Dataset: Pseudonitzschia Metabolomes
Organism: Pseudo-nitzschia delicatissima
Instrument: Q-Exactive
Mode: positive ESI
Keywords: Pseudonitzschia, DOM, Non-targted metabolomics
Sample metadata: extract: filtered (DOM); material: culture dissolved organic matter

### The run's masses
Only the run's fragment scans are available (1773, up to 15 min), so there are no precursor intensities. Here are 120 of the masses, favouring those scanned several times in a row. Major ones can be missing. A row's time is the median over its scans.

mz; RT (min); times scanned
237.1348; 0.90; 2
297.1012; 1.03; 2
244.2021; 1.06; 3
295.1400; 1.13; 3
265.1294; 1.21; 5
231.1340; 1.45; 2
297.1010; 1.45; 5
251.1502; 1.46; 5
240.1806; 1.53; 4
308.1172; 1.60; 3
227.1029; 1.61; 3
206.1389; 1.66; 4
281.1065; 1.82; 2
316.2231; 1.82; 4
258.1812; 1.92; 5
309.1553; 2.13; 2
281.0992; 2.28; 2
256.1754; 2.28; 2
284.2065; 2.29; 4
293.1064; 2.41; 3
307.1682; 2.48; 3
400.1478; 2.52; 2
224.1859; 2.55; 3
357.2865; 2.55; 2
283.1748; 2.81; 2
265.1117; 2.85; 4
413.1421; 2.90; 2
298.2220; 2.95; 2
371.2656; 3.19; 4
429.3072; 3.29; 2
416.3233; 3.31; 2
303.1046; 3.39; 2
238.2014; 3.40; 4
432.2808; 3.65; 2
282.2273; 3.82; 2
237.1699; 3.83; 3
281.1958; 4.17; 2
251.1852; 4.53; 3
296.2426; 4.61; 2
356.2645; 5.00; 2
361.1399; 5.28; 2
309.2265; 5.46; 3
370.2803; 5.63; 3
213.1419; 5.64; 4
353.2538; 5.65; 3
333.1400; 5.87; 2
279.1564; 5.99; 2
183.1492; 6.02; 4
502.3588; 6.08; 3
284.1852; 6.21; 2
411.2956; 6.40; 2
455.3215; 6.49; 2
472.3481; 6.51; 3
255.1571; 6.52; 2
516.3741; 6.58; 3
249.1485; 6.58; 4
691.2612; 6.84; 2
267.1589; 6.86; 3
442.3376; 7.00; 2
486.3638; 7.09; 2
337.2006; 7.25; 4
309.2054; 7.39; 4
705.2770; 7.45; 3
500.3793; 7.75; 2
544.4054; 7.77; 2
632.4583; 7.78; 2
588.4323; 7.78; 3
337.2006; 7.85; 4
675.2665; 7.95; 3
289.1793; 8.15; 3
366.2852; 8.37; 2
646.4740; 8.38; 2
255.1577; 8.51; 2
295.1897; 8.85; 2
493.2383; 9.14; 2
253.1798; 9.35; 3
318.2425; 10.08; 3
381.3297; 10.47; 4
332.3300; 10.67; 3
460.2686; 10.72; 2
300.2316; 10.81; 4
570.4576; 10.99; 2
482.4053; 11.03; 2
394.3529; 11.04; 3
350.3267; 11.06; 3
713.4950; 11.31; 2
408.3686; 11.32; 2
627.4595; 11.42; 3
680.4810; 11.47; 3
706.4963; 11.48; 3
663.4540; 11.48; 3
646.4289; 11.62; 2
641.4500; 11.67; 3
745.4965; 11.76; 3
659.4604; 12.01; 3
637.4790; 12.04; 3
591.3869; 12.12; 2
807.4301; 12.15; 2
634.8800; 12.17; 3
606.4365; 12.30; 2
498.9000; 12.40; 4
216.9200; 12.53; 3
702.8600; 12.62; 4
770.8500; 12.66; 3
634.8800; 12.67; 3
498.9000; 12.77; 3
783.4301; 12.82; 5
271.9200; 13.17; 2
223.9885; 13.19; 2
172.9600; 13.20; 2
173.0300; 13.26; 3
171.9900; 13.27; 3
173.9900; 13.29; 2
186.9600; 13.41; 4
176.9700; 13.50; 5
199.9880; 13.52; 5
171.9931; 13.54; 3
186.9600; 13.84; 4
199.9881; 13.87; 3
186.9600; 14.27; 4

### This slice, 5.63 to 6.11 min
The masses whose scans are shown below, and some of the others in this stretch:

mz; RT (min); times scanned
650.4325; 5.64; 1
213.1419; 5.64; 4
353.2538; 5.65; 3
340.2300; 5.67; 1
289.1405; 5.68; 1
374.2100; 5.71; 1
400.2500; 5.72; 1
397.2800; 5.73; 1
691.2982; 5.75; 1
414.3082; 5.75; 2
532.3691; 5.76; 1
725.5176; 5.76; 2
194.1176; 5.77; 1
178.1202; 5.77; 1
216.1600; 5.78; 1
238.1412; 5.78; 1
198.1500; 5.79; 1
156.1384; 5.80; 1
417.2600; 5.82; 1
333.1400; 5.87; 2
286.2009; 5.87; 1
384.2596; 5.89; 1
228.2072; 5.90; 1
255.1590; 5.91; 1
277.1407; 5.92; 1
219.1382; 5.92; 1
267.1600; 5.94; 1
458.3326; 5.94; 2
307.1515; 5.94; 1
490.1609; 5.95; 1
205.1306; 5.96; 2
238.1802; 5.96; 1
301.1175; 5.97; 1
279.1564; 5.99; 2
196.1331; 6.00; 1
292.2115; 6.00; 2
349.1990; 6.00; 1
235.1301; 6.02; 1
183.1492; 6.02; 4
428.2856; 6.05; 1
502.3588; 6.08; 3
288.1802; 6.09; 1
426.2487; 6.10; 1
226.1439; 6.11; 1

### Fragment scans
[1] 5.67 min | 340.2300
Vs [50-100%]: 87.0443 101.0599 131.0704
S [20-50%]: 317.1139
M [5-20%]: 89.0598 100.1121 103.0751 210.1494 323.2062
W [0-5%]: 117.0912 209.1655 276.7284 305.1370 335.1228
Small ions: 131.0704 C6H11O3+, 101.0599 C5H9O2+, 100.1121 C6H14N+, 89.0598 C4H9O2+, 87.0443 C4H7O2+.

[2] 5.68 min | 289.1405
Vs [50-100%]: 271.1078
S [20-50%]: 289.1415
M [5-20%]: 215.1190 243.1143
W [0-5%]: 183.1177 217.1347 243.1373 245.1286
The ion is C15H22NaO4+. Another ion of the same compound would help confirm this. Some main peaks are unassigned, so the spectrum may be mixed.

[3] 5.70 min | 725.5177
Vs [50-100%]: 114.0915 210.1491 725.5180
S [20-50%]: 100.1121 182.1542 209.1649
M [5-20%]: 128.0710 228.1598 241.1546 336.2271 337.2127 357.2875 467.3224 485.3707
Small ions: 128.0710 C6H10NO2+, 114.0915 C6H12NO+, 100.1121 C6H14N+.

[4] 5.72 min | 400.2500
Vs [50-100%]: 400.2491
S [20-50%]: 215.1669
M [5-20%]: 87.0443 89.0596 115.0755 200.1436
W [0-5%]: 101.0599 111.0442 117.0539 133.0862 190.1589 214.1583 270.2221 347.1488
Best ion formula, uncertain: C24H34NO4+. This scan alone may not settle the call. Confidence 0.67.
Peaks: m/z 87.0443 C4H7O2+ | m/z 101.0599 C5H9O2+ | m/z 111.0442 C6H7O2+ | m/z 115.0755 C6H11O2+ | m/z 117.0539 C5H9O3+ | m/z 190.1589 C13H20N+ | m/z 200.1436 C14H18N+ | m/z 214.1583 C15H20N+ | m/z 215.1669 C15H21N+• | m/z 270.2221 C19H28N+ | m/z 400.2491 C24H34NO4+ (precursor)

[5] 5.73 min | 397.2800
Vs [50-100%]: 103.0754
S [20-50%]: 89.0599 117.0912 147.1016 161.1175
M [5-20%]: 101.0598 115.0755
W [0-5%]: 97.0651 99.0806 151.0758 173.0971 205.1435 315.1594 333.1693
C19H41O8+; most likely C19H40O8 as [M+H]+. No structure assigned. Confidence 0.88. Likely class: Organooxygen compounds.
Peaks: m/z 89.0599 C4H9O2+ | m/z 97.0651 C6H9O+ | m/z 101.0598 C5H9O2+ | m/z 103.0754 C5H11O2+ | m/z 115.0755 C6H11O2+ | m/z 117.0912 C6H13O2+ | m/z 147.1016 C7H15O3+ | m/z 161.1175 C8H17O3+ | m/z 173.0971 C12H13O+ | m/z 205.1435 C10H21O4+

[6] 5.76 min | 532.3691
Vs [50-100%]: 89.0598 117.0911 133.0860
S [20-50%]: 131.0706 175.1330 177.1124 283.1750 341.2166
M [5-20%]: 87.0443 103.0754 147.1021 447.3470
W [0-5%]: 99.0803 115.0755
C24H54NO11+; most likely C24H50O11 as [M+NH4]+. No structure assigned. Confidence 0.99. Likely class: Organooxygen compounds.
Candidates for C24H50O11 [M+NH4]+, with the chance of each: CC(CO)OCC(C)OCC(C)OCC(C)OCCOCCOCCOCCOCCOCCO (in silico) 0.16 | not listed 0.84
Peaks: m/z 87.0443 C4H7O2+ | m/z 89.0598 C4H9O2+ | m/z 103.0754 C5H11O2+ | m/z 115.0755 C6H11O2+ | m/z 117.0911 C6H13O2+ | m/z 131.0706 C6H11O3+ | m/z 133.0860 C6H13O3+ | m/z 147.1021 C7H15O3+ | m/z 175.1330 C9H19O3+ | m/z 177.1124 C8H17O4+ | m/z 283.1750 C12H27O7+ | m/z 341.2166 C15H33O8+

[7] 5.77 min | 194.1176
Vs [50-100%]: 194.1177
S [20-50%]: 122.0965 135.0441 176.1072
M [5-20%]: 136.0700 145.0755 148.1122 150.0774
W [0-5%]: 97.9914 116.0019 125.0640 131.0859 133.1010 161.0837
C11H16NO2+; most likely C11H15NO2 as [M+H]+. No structure assigned. Confidence 0.88.
Peaks: m/z 122.0965 C8H12N+ (loss of C3H4O2) | m/z 131.0859 C10H11+ (loss of CH5NO2) | m/z 133.1010 C10H13+ (loss of CH3NO2) | m/z 135.0441 C8H7O2+ (loss of C3H9N) | m/z 148.1122 C10H14N+ (loss of CH2O2) | m/z 176.1072 C11H14NO+ (loss of H2O) | m/z 194.1177 C11H16NO2+ (precursor)

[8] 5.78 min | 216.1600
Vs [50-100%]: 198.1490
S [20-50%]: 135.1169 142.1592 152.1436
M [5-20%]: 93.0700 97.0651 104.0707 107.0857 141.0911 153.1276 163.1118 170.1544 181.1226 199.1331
C11H22NO3+; most likely C11H21NO3 as [M+H]+. No structure assigned. Confidence 0.97.
Candidates for C11H21NO3 [M+H]+, with the chance of each: 11-amino-11-oxoundecanoic acid, NC(=O)CCCCCCCCCC(=O)O (in silico) 0.19 | 11-amino-2-oxoundecanoic acid, NCCCCCCCCCC(=O)C(=O)O 0.03 | not listed 0.78
Peaks: m/z 93.0700 C7H9+ | m/z 97.0651 C6H9O+ | m/z 104.0707 C4H10NO2+ | m/z 107.0857 C8H11+ | m/z 135.1169 C10H15+ | m/z 141.0911 C8H13O2+ (loss of C3H9NO) | m/z 142.1592 C9H20N+ (loss of C2H2O3) | m/z 152.1436 C10H18N+ (loss of CH2O2 + H2O) | m/z 153.1276 C10H17O+ (loss of CH5NO2) | m/z 163.1118 C11H15O+ (loss of 2 H2O + NH3) | m/z 170.1544 C10H20NO+ (loss of CH2O2) | m/z 181.1226 C11H17O2+ (loss of H2O + NH3) | m/z 198.1490 C11H20NO2+ (loss of H2O) | m/z 199.1331 C11H19O3+ (loss of NH3)

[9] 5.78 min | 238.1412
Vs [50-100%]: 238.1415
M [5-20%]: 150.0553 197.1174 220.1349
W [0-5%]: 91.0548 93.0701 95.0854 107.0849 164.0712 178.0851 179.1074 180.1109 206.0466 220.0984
Appears at about the same time as scan 8, and the two masses fit one molecule, C11H21NO3, as [M+H]+ there and [M+Na]+ here. That would make the ion C11H21NNaO3+.

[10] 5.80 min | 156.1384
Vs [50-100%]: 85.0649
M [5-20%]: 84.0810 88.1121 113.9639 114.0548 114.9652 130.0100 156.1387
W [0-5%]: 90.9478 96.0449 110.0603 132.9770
The ion is C9H18NO+. Confidence 0.99.
Peaks: m/z 84.0810 C5H10N+ (loss of C4H8O) | m/z 85.0649 C5H9O+ (loss of C4H9N) | m/z 88.1121 C5H14N+ (loss of C4H4O) | m/z 156.1387 C9H18NO+ (precursor)

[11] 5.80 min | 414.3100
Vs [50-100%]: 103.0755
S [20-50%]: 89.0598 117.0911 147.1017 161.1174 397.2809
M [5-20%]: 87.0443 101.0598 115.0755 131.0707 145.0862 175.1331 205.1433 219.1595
Tentative formulas, best first: C25H40N3O2+, score 0.42. Small ions: 161.1174 C8H17O3+, 147.1017 C7H15O3+, 145.0862 C7H13O3+, 131.0707 C6H11O3+, 117.0911 C6H13O2+, 115.0755 C6H11O2+, 103.0755 C5H11O2+, 101.0598 C5H9O2+, 89.0598 C4H9O2+, 87.0443 C4H7O2+. Commonly read as 89.0598 (polyethylene glycol unit), though other structures fit.

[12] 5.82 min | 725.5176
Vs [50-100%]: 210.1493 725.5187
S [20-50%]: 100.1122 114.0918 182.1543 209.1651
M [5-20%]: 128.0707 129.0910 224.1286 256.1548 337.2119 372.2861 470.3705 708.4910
Neutral losses: NH3 to 708.4910. Small ions: 129.0910 C7H13O2+, 128.0707 C6H10NO2+, 114.0918 C6H12NO+, 100.1122 C6H14N+.

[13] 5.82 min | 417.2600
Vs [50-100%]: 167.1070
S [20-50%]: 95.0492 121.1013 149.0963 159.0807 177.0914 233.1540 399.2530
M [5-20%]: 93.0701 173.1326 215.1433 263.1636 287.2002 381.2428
Tentative formulas, best first: C23H38NaO5+, score 0.11. Small ions: 173.1326 C13H17+, 167.1070 C10H15O2+, 149.0963 C10H13O+, 121.1013 C9H13+, 95.0492 C6H7O+, 93.0701 C7H9+.

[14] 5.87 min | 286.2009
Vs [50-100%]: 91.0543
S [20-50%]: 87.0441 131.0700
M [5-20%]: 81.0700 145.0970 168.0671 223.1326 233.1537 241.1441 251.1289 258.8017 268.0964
Best ion formula, uncertain: C15H28NO4+. Confidence 0.51.
Peaks: m/z 81.0700 C6H9+ | m/z 87.0441 C4H7O2+ | m/z 91.0543 C7H7+ | m/z 131.0700 C6H11O3+ | m/z 223.1326 C13H19O3+ | m/z 233.1537 C15H21O2+ (loss of 2 H2O + NH3) | m/z 241.1441 C13H21O4+ (loss of C2H7N)

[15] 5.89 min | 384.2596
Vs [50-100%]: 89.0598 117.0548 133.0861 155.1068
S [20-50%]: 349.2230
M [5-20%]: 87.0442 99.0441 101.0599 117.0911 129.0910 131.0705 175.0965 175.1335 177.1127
C17H38NO8+; most likely C17H34O8 as [M+NH4]+. No structure assigned. Confidence 0.93.
Candidates for C17H34O8 [M+NH4]+, with the chance of each: CCCCOC(=O)CCOCCOCCOCCOCCOCCO 0.14 | not listed 0.86
Peaks: m/z 87.0442 C4H7O2+ | m/z 89.0598 C4H9O2+ | m/z 99.0441 C5H7O2+ | m/z 101.0599 C5H9O2+ | m/z 117.0548 C5H9O3+ | m/z 117.0911 C6H13O2+ | m/z 129.0910 C7H13O2+ | m/z 131.0705 C6H11O3+ | m/z 133.0861 C6H13O3+ | m/z 155.1068 C9H15O2+ | m/z 175.0965 C8H15O4+ | m/z 175.1335 C9H19O3+ | m/z 177.1127 C8H17O4+ | m/z 349.2230 C17H33O7+ (loss of H2O + NH3)

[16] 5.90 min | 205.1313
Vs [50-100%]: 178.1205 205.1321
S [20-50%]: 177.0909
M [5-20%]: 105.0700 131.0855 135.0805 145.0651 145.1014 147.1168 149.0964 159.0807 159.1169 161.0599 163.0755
Best ion formula, uncertain: C10H18N2NaO+. This scan alone may not settle the call. Confidence 0.83.
Peaks: m/z 105.0700 C8H9+ | m/z 131.0855 C10H11+ | m/z 135.0805 C9H11O+ | m/z 149.0964 C10H13O+ | m/z 178.1205 C9H17NNaO+ (loss of HCN) | m/z 205.1321 C10H18N2NaO+ (precursor)

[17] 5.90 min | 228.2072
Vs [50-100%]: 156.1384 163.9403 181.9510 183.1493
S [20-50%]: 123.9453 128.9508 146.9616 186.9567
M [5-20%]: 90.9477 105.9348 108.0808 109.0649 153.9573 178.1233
Best ion formula, uncertain: C12H26N3O+. This scan alone may not settle the call.

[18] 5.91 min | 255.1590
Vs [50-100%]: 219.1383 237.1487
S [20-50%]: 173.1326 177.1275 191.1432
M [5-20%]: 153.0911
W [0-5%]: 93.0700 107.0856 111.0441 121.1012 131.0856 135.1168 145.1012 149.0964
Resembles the [M+H]+ spectrum of Loliolide (CC1(C)CC(O)CC2(C)OC(=O)C=C12, m/z 197.1172); the precursor differs by +C3H6O. Ion C14H23O4+, neutral C14H22O4. The formula is firmer than the structure.
Peaks: m/z 93.0700 C7H9+ | m/z 107.0856 C8H11+ | m/z 131.0856 C10H11+ | m/z 135.1168 C10H15+ | m/z 149.0964 C10H13O+ | m/z 153.0911 C9H13O2+ | m/z 177.1275 C12H17O+ (loss of C2H6O3) | m/z 191.1432 C13H19O+ (loss of CH2O2 + H2O) | m/z 219.1383 C14H19O2+ (loss of 2 H2O) | m/z 237.1487 C14H21O3+ (loss of H2O)

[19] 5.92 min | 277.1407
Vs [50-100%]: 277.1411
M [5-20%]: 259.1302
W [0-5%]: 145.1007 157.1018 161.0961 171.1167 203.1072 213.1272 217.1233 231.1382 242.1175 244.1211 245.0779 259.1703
Comes out with scan 18, and together they fit one molecule, C14H22O4, as [M+H]+ there and [M+Na]+ here. That would make the ion C14H22NaO4+.
Peaks: m/z 145.1007 C11H13+ | m/z 157.1018 C12H13+ | m/z 161.0961 C11H13O+ | m/z 171.1167 C13H15+ | m/z 203.1072 C13H15O2+ | m/z 217.1233 C14H17O2+ | m/z 259.1302 C14H20NaO3+ (loss of H2O) | m/z 277.1411 C14H22NaO4+ (precursor)

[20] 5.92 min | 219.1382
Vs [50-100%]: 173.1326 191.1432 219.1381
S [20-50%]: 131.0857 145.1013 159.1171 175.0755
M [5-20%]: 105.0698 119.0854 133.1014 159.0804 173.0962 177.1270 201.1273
Elutes with scan 18, and the two masses fit one molecule, C14H22O4, as [M+H]+ there and [M+H-2H2O]+ here. That would make the ion C14H19O2+.
Peaks: m/z 105.0698 C8H9+ | m/z 119.0854 C9H11+ | m/z 131.0857 C10H11+ (loss of C4H8O2) | m/z 133.1014 C10H13+ (loss of C4H6O2) | m/z 145.1013 C11H13+ (loss of C3H6O2) | m/z 159.0804 C11H11O+ (loss of C3H8O) | m/z 159.1171 C12H15+ (loss of C2H4O2) | m/z 173.0962 C12H13O+ (loss of C2H6O) | m/z 173.1326 C13H17+ (loss of CH2O2) | m/z 175.0755 C11H11O2+ (loss of C3H8) | m/z 177.1270 C12H17O+ (loss of C2H2O) | m/z 191.1432 C13H19O+ (loss of CO) | m/z 201.1273 C14H17O+ (loss of H2O) | m/z 219.1381 C14H19O2+ (precursor)

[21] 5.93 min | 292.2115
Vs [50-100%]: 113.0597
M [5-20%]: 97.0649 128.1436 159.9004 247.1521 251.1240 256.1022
C14H30NO5+; most likely C14H26O5 as [M+NH4]+. No structure assigned. Confidence 0.88.
Peaks: m/z 97.0649 C6H9O+ | m/z 113.0597 C6H9O2+

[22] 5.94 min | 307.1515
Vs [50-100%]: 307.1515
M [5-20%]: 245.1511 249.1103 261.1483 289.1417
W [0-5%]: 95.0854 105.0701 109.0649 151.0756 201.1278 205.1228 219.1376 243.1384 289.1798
Best ion formula, uncertain: C15H24NaO5+. Confidence 0.78.
Peaks: m/z 95.0854 C7H11+ | m/z 105.0701 C8H9+ | m/z 109.0649 C7H9O+ | m/z 151.0756 C9H11O2+ | m/z 201.1278 C14H17O+ | m/z 205.1228 C13H17O2+ | m/z 219.1376 C14H19O2+ | m/z 245.1511 C14H22NaO2+ (loss of CH2O3) | m/z 249.1103 C12H18NaO4+ (loss of C3H6O) | m/z 289.1417 C15H22NaO4+ (loss of H2O) | m/z 307.1515 C15H24NaO5+ (precursor)

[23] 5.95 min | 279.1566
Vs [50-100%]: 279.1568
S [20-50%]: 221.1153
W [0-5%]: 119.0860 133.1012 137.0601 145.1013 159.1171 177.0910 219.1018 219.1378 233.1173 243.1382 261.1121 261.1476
Best ion formula, uncertain: C14H24NaO4+. Confidence 0.61.
Peaks: m/z 119.0860 C9H11+ | m/z 133.1012 C10H13+ | m/z 137.0601 C8H9O2+ | m/z 145.1013 C11H13+ | m/z 159.1171 C12H15+ | m/z 177.0910 C11H13O2+ | m/z 219.1378 C14H19O2+ | m/z 221.1153 C11H18NaO3+ (loss of C3H6O) | m/z 279.1568 C14H24NaO4+ (precursor)

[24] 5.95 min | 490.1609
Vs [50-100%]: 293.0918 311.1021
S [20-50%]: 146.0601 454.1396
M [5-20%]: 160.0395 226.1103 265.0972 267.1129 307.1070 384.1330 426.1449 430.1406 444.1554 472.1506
C26H24N3O7+; most likely C26H23N3O7 as [M+H]+. No structure assigned. Confidence 0.97. Likely class: Benzene and substituted derivatives.
Peaks: m/z 146.0601 C9H8NO+ | m/z 160.0395 C9H6NO2+ | m/z 265.0972 C16H13N2O2+ | m/z 267.1129 C16H15N2O2+ | m/z 293.0918 C17H13N2O3+ | m/z 307.1070 C18H15N2O3+ | m/z 311.1021 C17H15N2O4+ | m/z 384.1330 C23H18N3O3+ | m/z 426.1449 C25H20N3O4+ (loss of CH2O2 + H2O) | m/z 430.1406 C24H20N3O5+ (loss of C2H4O2) | m/z 444.1554 C25H22N3O5+ (loss of CH2O2) | m/z 454.1396 C26H20N3O5+ (loss of 2 H2O) | m/z 472.1506 C26H22N3O6+ (loss of H2O)

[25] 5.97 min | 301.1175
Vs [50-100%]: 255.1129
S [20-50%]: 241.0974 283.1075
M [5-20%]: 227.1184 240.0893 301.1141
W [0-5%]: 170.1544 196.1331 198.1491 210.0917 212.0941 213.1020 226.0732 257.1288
C16H17N2O4+; most likely C16H16N2O4 as [M+H]+. No structure assigned. Confidence 0.85.
Candidates for C16H16N2O4 [M+H]+, with the chance of each: C=CC1=C(C)C(=CC2=C(C)C(=CCC(=O)O)C(=O)N2)NC1=O (in silico) 0.05 | C=CC1=C(C)C(=O)NC1=CC1=C(C)C(=CCC(=O)O)C(=O)N1 (in silico) 0.05 | not listed 0.90
Peaks: m/z 210.0917 C14H12NO+ (loss of C2H5NO3) | m/z 227.1184 C14H15N2O+ (loss of C2H2O3) | m/z 241.0974 C14H13N2O2+ (loss of C2H4O2) | m/z 255.1129 C15H15N2O2+ (loss of CH2O2) | m/z 283.1075 C16H15N2O3+ (loss of H2O)

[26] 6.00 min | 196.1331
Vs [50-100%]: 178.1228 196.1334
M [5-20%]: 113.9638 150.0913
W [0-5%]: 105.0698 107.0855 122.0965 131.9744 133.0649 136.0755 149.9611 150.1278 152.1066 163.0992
The ion is C11H18NO2+. Confidence 1.00.
Peaks: m/z 150.0913 C9H12NO+ (loss of C2H6O) | m/z 178.1228 C11H16NO+ (loss of H2O) | m/z 196.1334 C11H18NO2+ (precursor)

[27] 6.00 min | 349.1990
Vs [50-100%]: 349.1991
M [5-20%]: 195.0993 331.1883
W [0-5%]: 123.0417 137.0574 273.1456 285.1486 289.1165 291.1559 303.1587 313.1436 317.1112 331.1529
Tentative formulas, best first: C18H30NaO5+, score 0.19. Neutral losses: H2O to 331.1883.

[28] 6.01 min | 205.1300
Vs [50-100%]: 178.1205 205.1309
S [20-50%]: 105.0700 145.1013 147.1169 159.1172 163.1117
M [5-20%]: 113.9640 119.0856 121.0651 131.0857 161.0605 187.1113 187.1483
Best ion formula, uncertain: C10H18N2NaO+.

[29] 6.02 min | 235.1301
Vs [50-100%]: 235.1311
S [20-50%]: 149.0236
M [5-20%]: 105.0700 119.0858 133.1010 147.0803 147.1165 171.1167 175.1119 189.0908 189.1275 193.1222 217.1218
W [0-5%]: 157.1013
Best ion formula, uncertain: C12H20NaO3+. The call may need more than this one scan.

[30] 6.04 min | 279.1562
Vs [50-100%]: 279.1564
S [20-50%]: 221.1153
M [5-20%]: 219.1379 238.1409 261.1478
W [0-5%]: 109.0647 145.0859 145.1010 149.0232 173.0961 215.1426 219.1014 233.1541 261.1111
Best ion formula, uncertain: C14H24NaO4+. Confidence 0.61.
Peaks: m/z 109.0647 C7H9O+ | m/z 145.0859 C7H13O3+ | m/z 145.1010 C11H13+ | m/z 173.0961 C12H13O+ | m/z 219.1379 C14H19O2+ | m/z 221.1153 C11H18NaO3+ (loss of C3H6O) | m/z 279.1564 C14H24NaO4+ (precursor)

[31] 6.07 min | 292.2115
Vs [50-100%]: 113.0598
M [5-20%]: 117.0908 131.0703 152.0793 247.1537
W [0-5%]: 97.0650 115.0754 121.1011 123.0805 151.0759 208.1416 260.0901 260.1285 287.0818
C14H30NO5+; most likely C14H26O5 as [M+NH4]+. No structure assigned. Confidence 0.87.
Peaks: m/z 113.0598 C6H9O2+ | m/z 117.0908 C6H13O2+ | m/z 131.0703 C6H11O3+ | m/z 247.1537 C12H23O5+ (loss of C2H7N)

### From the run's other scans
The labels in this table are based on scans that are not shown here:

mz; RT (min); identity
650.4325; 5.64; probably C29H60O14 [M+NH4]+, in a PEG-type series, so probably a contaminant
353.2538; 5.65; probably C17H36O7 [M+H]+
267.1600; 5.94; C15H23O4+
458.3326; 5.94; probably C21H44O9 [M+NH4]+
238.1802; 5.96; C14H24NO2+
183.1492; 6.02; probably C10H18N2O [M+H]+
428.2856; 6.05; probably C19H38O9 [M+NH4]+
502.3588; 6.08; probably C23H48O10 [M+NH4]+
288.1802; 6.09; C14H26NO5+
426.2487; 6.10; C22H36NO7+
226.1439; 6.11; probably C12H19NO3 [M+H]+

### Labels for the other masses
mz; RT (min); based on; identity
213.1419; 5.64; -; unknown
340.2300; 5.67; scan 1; unknown
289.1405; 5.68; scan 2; probably C15H22NaO4+ (the spectrum may be mixed)
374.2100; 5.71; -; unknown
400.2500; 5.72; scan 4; tentatively C24H34NO4+
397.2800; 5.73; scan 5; probably C19H40O8 [M+H]+
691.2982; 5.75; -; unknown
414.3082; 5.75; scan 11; unknown
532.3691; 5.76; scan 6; probably C24H50O11 [M+NH4]+, in a PEG-type series, so probably a contaminant
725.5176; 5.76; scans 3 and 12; unknown
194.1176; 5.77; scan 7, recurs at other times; probably C11H15NO2 [M+H]+ (perhaps background, or a peak's tail)
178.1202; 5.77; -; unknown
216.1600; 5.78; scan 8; probably C11H21NO3 [M+H]+
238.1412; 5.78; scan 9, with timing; probably [M+Na]+ of the molecule that gives 216.1600 (C11H21NO3)
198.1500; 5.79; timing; probably [M+H-H2O]+ of the molecule that gives 216.1600 (C11H21NO3)
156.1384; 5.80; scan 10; C9H18NO+
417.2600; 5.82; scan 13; unknown
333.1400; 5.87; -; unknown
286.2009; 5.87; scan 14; tentatively C15H28NO4+
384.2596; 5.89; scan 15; probably C17H34O8 [M+NH4]+
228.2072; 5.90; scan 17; tentatively C12H26N3O+
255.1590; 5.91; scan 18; probably C14H22O4 [M+H]+
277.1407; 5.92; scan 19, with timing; probably [M+Na]+ of the molecule that gives 255.1590 (C14H22O4)
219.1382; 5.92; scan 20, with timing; probably [M+H-2H2O]+ of the molecule that gives 255.1590 (C14H22O4)
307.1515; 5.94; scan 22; tentatively C15H24NaO5+
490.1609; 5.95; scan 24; probably C26H23N3O7 [M+H]+
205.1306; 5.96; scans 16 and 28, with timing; probably [M+Na]+ of the molecule that gives 183.1492 (C10H18N2O)
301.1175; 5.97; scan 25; probably C16H16N2O4 [M+H]+
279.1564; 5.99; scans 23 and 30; tentatively C14H24NaO4+
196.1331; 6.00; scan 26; C11H18NO2+
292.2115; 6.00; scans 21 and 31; probably C14H26O5 [M+NH4]+
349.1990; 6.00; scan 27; unknown
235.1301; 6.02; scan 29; tentatively C12H20NaO3+

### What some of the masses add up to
- At 5.78 min, 3 masses probably come from one molecule, C11H21NO3: 216.1600 [M+H]+, 238.1412 [M+Na]+ and 198.1500 [M+H-H2O]+.
- At 5.91 min, 3 masses probably come from one molecule, C14H22O4: 255.1590 [M+H]+, 277.1407 [M+Na]+ and 219.1382 [M+H-2H2O]+.
- At 6.02 min, 2 masses probably come from one molecule, C10H18N2O: 183.1492 [M+H]+ and 205.1306 [M+Na]+.